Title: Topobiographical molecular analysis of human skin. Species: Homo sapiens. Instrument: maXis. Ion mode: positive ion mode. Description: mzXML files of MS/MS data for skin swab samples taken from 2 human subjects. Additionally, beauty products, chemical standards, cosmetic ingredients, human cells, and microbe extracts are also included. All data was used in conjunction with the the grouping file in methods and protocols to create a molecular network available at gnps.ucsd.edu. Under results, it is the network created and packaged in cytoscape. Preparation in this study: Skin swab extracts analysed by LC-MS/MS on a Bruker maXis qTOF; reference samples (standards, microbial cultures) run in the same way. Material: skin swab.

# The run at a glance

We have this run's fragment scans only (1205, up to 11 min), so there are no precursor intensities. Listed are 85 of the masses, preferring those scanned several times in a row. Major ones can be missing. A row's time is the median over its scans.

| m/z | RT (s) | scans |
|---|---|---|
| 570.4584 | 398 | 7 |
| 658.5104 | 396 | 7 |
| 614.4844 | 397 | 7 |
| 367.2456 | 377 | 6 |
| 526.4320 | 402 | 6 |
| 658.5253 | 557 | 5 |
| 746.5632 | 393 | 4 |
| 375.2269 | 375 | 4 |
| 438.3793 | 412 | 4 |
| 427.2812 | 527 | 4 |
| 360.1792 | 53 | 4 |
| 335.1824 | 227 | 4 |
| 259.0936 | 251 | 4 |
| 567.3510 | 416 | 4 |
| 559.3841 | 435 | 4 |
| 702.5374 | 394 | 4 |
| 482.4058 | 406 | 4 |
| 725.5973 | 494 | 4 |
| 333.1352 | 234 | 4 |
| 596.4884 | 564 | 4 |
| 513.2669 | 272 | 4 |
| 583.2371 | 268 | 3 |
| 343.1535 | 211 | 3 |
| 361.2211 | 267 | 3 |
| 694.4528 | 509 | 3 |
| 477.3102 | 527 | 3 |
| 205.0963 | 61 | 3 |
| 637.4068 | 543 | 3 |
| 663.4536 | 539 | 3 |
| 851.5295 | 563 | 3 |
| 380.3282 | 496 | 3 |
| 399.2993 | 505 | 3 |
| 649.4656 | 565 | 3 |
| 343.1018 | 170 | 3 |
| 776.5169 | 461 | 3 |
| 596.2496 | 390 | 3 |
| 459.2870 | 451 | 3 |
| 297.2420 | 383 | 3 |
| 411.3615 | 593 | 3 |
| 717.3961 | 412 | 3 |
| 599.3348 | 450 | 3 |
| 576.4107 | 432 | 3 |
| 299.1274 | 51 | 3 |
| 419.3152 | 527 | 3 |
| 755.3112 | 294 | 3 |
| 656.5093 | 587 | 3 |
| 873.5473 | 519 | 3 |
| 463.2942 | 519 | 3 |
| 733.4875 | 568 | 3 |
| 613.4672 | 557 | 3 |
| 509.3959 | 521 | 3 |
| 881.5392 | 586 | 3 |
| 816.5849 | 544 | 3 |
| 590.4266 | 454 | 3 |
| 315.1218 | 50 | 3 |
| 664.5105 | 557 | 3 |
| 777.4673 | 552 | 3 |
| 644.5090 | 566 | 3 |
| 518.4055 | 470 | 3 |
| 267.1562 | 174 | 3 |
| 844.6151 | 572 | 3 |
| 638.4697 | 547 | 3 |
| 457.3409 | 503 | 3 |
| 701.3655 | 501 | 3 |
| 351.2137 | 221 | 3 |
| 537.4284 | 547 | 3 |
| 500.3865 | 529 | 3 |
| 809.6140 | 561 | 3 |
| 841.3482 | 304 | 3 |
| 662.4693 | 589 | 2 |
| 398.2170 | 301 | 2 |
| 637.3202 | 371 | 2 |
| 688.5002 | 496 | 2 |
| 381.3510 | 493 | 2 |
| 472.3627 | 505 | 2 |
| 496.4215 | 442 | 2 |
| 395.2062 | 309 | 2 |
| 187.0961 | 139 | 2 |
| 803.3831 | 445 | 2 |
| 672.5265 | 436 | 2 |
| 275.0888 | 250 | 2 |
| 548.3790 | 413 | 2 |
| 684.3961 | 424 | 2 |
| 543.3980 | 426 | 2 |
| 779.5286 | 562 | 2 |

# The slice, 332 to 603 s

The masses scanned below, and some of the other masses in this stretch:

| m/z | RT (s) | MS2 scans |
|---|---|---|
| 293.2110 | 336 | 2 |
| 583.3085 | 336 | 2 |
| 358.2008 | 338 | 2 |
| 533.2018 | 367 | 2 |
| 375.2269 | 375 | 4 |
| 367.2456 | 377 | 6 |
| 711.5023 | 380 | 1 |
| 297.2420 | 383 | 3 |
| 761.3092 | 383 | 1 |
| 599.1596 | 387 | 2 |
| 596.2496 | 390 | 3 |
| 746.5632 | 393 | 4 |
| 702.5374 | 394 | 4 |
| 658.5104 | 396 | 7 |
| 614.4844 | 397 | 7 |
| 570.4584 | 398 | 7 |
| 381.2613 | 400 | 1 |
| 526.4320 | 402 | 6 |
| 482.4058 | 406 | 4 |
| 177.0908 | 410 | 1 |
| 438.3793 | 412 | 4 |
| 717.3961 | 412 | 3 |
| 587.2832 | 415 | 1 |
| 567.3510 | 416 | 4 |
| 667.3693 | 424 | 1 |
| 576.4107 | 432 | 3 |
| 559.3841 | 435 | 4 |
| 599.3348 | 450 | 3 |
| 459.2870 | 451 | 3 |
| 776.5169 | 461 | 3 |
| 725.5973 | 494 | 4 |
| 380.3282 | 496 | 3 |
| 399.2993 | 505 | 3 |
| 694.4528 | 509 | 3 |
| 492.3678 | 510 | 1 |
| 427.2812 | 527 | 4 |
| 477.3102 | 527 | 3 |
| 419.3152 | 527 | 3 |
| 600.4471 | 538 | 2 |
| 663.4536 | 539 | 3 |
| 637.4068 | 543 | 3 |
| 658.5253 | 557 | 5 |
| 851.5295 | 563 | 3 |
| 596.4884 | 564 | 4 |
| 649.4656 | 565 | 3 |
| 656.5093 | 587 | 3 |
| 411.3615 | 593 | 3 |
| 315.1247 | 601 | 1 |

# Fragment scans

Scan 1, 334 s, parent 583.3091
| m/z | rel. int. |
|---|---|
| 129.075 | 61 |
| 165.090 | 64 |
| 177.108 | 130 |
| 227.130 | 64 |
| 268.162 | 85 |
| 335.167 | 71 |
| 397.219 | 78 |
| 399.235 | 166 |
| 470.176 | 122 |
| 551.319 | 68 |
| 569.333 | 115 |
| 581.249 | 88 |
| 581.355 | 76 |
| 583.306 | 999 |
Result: Best ion formula, uncertain: C28H48NaO11+. Another ion of the same compound would help confirm this.

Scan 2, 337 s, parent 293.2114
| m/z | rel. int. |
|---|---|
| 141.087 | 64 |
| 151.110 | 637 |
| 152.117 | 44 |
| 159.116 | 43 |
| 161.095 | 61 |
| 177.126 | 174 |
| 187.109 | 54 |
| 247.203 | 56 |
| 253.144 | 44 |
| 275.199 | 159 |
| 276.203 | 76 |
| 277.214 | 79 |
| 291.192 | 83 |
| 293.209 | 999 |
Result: Best ion formula, uncertain: C18H29O3+.
Peak assignments: 293.209: C18H29O3+ precursor; 275.199: C18H27O2+ loss of H2O; 247.203: C17H27O+ loss of CH2O2; 177.126: C12H17O+; 161.095: C11H13O+; 159.116: C12H15+; 151.110: C10H15O+
Chance of each structure for C18H28O3 [M+H]+: Mueggelone, CCC=CCC1OC1C=CC1CCCCCCCC(=O)O1: 0.14; (3-acetyl-1-adamantyl) 2,2-dimethylbutanoate, CCC(C)(C)C(=O)OC12CC3CC(C1)CC(C(C)=O)(C3)C2: 0.06; none of these: 0.80

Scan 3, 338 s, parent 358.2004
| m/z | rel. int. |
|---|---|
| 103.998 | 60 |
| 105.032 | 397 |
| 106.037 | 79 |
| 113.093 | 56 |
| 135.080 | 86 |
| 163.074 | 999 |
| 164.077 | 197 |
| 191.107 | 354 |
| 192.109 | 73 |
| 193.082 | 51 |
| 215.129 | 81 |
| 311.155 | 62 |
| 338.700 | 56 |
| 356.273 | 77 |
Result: Best ion formula, uncertain: C21H28NO4+.
Peak assignments: 191.107: C12H15O2+; 163.074: C10H11O2+; 135.080: C9H11O+; 105.032: C7H5O+; 103.998: C2H2NO4+

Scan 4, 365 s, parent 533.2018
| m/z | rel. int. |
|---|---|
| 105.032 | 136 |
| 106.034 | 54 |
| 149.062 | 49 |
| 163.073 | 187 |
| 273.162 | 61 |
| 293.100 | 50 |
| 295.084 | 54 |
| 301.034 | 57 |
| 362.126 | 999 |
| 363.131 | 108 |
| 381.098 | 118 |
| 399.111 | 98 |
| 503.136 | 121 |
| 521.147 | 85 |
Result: Tentatively C#CCN(Cc1cc2c(=O)[nH]c(C)nc2cc1C)c1ccc(C(=O)NC(CCc2nn[nH]n2)C(=O)O)c(F)c1 (C26H25FN8O4, [M+H]+). A better scan would help confirm this.
Peak assignments: 105.032: C7H5O+
Chance of each structure for C26H25FN8O4 [M+H]+: C#CCN(Cc1cc2c(=O)[nH]c(C)nc2cc1C)c1ccc(C(=O)NC(CCc2nn[nH]n2)C(=O)O)c(F)c1: 0.68; none of these: 0.32

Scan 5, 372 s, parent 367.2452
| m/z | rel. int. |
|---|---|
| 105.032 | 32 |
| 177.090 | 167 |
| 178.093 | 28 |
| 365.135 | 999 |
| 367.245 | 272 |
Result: Ion formula C19H36NaO5+; adduct and structure open. Another ion of the same compound would help confirm this. Some main peaks are unassigned, so the spectrum may be mixed.

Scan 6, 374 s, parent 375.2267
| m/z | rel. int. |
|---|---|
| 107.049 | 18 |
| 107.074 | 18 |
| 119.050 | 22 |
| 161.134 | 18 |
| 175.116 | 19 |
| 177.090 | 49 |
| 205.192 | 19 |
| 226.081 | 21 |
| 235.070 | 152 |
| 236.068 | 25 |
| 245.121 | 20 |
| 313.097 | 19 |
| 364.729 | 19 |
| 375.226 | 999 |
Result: Best ion formula, uncertain: C21H31N2O4+. Another ion of the same compound would help confirm this.
Peak assignments: 375.226: C21H31N2O4+ precursor; 235.070: C11H11N2O4+; 177.090: C11H13O2+; 119.050: C8H7O+; 107.049: C7H7O+

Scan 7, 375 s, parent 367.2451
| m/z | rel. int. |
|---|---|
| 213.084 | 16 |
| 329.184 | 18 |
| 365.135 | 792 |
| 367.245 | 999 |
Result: Ion formula C19H36NaO5+; adduct and structure open. Another ion of the same compound would help confirm this.

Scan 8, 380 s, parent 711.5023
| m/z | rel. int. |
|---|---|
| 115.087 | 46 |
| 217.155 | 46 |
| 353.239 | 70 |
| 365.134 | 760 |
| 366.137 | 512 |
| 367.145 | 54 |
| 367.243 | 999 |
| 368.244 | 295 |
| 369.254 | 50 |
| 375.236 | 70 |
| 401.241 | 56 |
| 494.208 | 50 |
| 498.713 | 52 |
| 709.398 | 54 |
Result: Ion formula C38H72NaO10+; adduct and structure open. Another ion of the same compound would help confirm this.

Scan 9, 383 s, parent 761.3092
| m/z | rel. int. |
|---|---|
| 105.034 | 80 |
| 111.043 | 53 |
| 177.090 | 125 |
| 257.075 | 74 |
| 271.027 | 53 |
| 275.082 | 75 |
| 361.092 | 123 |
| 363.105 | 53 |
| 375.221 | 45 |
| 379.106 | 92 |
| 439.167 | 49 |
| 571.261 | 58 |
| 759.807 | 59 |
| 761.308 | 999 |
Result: Best ion formula, uncertain: C37H54KO14+. Another ion of the same compound would help confirm this.
Peak assignments: 761.308: C37H54KO14+ precursor; 439.167: C20H32KO8+; 271.027: C7H11O11+; 257.075: C10H18KO5+; 177.090: C11H13O2+; 111.043: C6H7O2+; 105.034: C7H5O+

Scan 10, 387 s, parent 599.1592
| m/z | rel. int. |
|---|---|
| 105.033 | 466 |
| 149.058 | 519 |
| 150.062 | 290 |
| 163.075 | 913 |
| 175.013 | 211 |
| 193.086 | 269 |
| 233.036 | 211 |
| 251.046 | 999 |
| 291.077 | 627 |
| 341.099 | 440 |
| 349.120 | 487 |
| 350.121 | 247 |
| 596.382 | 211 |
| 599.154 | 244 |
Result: C30H33O9P2+; most likely C30H32O9P2 as [M+H]+. No structure assigned. A better scan would help confirm this.
Peak assignments: 599.154: C30H33O9P2+ precursor; 193.086: C11H13O3+; 175.013: C6H8O4P+; 163.075: C10H11O2+; 149.058: C9H9O2+; 105.033: C7H5O+
Chance of each structure for C30H32O9P2 [M+H]+: CC(COP(=O)(Oc1ccccc1)Oc1ccccc1)OC(C)COP(=O)(Oc1ccccc1)Oc1ccccc1: 0.13; O=P(OCCCOCCCOP(=O)(Oc1ccccc1)Oc1ccccc1)(Oc1ccccc1)Oc1ccccc1 (in silico): 0.06; CC(COCC(C)OP(=O)(Oc1ccccc1)Oc1ccccc1)OP(=O)(Oc1ccccc1)Oc1ccccc1 (in silico): 0.03; none of these: 0.78

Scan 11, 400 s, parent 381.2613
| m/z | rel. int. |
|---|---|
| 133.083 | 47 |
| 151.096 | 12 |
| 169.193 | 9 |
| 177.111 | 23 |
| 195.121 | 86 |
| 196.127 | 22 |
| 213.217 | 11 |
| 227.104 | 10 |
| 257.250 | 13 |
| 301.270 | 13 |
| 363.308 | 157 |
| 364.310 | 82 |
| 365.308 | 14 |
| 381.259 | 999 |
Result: Ion formula C20H38NaO5+; adduct and structure open. Another ion of the same compound would help confirm this.

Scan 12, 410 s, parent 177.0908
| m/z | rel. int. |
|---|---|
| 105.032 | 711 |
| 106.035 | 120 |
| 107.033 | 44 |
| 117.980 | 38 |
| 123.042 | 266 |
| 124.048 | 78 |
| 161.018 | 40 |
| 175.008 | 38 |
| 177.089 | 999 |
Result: C11H13O2+; most likely C11H12O2 as [M+H]+. No structure assigned. A better scan would help confirm this.
Peak assignments: 177.089: C11H13O2+ precursor; 123.042: C7H7O2+ loss of C4H6; 105.032: C7H5O+ loss of C4H8O

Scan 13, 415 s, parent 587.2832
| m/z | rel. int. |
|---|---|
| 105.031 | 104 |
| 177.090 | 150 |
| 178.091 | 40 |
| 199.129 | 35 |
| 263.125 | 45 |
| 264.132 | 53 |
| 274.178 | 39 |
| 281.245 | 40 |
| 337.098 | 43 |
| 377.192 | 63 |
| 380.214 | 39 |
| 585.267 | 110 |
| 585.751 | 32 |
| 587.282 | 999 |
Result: Best ion formula, uncertain: C30H44NaO10+.
Peak assignments: 587.282: C30H44NaO10+ precursor; 199.129: C9H20NaO3+; 177.090: C11H13O2+

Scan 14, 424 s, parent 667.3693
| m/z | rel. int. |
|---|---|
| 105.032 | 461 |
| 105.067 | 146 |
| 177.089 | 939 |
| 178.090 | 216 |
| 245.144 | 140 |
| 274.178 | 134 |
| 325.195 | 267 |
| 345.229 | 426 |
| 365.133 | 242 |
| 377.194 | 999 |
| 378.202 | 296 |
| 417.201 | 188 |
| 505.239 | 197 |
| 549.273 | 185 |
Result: Best ion formula, uncertain: C35H55O12+. Another ion of the same compound would help confirm this.
Peak assignments: 505.239: C27H37O9+; 377.194: C21H29O6+; 345.229: C18H33O6+; 325.195: C25H25+; 177.089: C11H13O2+; 105.032: C7H5O+

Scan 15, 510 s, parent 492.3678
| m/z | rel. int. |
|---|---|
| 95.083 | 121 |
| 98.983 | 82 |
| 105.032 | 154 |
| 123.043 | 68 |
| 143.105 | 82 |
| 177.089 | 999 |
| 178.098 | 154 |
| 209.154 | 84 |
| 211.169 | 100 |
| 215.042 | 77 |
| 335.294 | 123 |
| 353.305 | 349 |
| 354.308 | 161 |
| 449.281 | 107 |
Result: Best ion formula, uncertain: C29H50NO5+.
Peak assignments: 353.305: C22H41O3+; 335.294: C22H39O2+; 211.169: C13H23O2+; 209.154: C13H21O2+; 177.089: C11H13O2+; 143.105: C8H15O2+; 123.043: C7H7O2+; 105.032: C7H5O+; 95.083: C7H11+

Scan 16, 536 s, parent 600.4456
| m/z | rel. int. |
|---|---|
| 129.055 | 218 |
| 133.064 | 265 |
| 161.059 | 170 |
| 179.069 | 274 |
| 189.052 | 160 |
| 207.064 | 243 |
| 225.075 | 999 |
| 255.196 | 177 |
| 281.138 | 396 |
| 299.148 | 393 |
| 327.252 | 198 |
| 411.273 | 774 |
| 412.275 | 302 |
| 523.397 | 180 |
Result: Best ion formula, uncertain: C33H62NO8+.
Peak assignments: 523.397: C31H55O6+ loss of C2H7NO2; 411.273: C23H39O6+; 327.252: C19H35O4+; 299.148: C15H23O6+; 281.138: C15H21O5+; 255.196: C15H27O3+; 225.075: C11H13O5+; 207.064: C11H11O4+; 189.052: C11H9O3+; 179.069: C10H11O3+; 161.059: C10H9O2+; 133.064: C9H9O+; 129.055: C6H9O3+

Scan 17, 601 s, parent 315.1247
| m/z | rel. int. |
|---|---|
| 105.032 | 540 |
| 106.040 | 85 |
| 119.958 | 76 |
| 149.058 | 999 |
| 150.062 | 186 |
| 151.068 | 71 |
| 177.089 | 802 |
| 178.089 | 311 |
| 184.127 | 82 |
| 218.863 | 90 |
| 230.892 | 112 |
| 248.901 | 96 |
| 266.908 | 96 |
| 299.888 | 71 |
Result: [M+H]+ of C18H18O5, probably Diethylene glycol dibenzoate, O=C(OCCOCCOC(=O)c1ccccc1)c1ccccc1.
Peak assignments: 177.089: C11H13O2+; 149.058: C9H9O2+; 105.032: C7H5O+ benzoyl
Chance of each structure for C18H18O5 [M+H]+: Diethylene glycol dibenzoate, O=C(OCCOCCOC(=O)c1ccccc1)c1ccccc1: 0.81; none of these: 0.19

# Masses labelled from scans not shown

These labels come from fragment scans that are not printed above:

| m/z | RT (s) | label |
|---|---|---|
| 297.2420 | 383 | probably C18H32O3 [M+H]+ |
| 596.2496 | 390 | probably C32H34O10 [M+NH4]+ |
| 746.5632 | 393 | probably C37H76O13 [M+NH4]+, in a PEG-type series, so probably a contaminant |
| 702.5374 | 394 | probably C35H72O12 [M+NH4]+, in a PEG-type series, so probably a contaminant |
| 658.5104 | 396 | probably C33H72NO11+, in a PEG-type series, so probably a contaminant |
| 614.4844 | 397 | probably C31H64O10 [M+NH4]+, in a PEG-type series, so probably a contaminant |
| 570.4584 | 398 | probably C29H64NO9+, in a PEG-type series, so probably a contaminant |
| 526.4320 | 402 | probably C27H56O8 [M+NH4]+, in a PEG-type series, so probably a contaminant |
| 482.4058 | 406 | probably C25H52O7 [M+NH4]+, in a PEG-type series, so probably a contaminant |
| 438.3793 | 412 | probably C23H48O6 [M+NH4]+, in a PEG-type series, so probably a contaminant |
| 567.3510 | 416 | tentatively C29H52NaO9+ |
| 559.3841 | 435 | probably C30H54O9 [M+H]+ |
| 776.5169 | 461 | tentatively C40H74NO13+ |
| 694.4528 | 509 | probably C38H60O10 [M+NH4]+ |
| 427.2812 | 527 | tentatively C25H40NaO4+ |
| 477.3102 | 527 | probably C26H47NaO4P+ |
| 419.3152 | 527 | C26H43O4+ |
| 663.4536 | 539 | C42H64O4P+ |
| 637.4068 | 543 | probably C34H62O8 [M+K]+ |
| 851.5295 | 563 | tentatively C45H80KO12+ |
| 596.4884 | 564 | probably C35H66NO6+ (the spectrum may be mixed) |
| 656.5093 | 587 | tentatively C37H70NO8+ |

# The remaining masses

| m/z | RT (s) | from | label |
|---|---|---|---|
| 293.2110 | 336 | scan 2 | tentatively C18H29O3+ |
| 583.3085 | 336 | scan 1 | tentatively C28H48NaO11+ |
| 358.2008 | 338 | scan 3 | tentatively C21H28NO4+ |
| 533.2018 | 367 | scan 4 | tentatively C#CCN(Cc1cc2c(=O)[nH]c(C)nc2cc1C)c1ccc(C(=O)NC(CCc2nn[nH]n2)C(=O)O)c(F)c1, C26H25FN8O4 [M+H]+ |
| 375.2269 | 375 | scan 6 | tentatively C21H31N2O4+ |
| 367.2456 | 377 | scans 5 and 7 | probably C19H36NaO5+ (the spectrum may be mixed) |
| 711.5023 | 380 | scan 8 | probably C38H72NaO10+ |
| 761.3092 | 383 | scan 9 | tentatively C37H54KO14+ |
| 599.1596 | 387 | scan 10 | probably C30H32O9P2 [M+H]+ |
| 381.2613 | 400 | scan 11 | probably C20H38NaO5+ |
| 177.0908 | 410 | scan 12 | probably C11H12O2 [M+H]+ |
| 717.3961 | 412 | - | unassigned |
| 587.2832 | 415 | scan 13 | tentatively C30H44NaO10+ |
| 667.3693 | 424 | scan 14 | tentatively C35H55O12+ |
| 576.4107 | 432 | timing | probably [M+NH4]+ of the molecule that gives 559.3841 (C30H54O9) |
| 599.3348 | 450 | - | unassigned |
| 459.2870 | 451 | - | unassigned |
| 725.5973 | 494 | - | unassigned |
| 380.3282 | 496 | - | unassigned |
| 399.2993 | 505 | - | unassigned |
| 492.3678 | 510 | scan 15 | tentatively C29H50NO5+ |
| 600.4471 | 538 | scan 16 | tentatively C33H62NO8+ |
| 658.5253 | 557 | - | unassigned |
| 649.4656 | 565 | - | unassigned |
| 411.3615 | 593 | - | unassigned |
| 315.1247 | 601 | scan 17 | likely Diethylene glycol dibenzoate, C18H18O5 [M+H]+, usually a lab contaminant |

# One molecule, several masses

- At 435 s, 2 masses probably come from one molecule, C30H54O9: 559.3841 [M+H]+ and 576.4107 [M+NH4]+.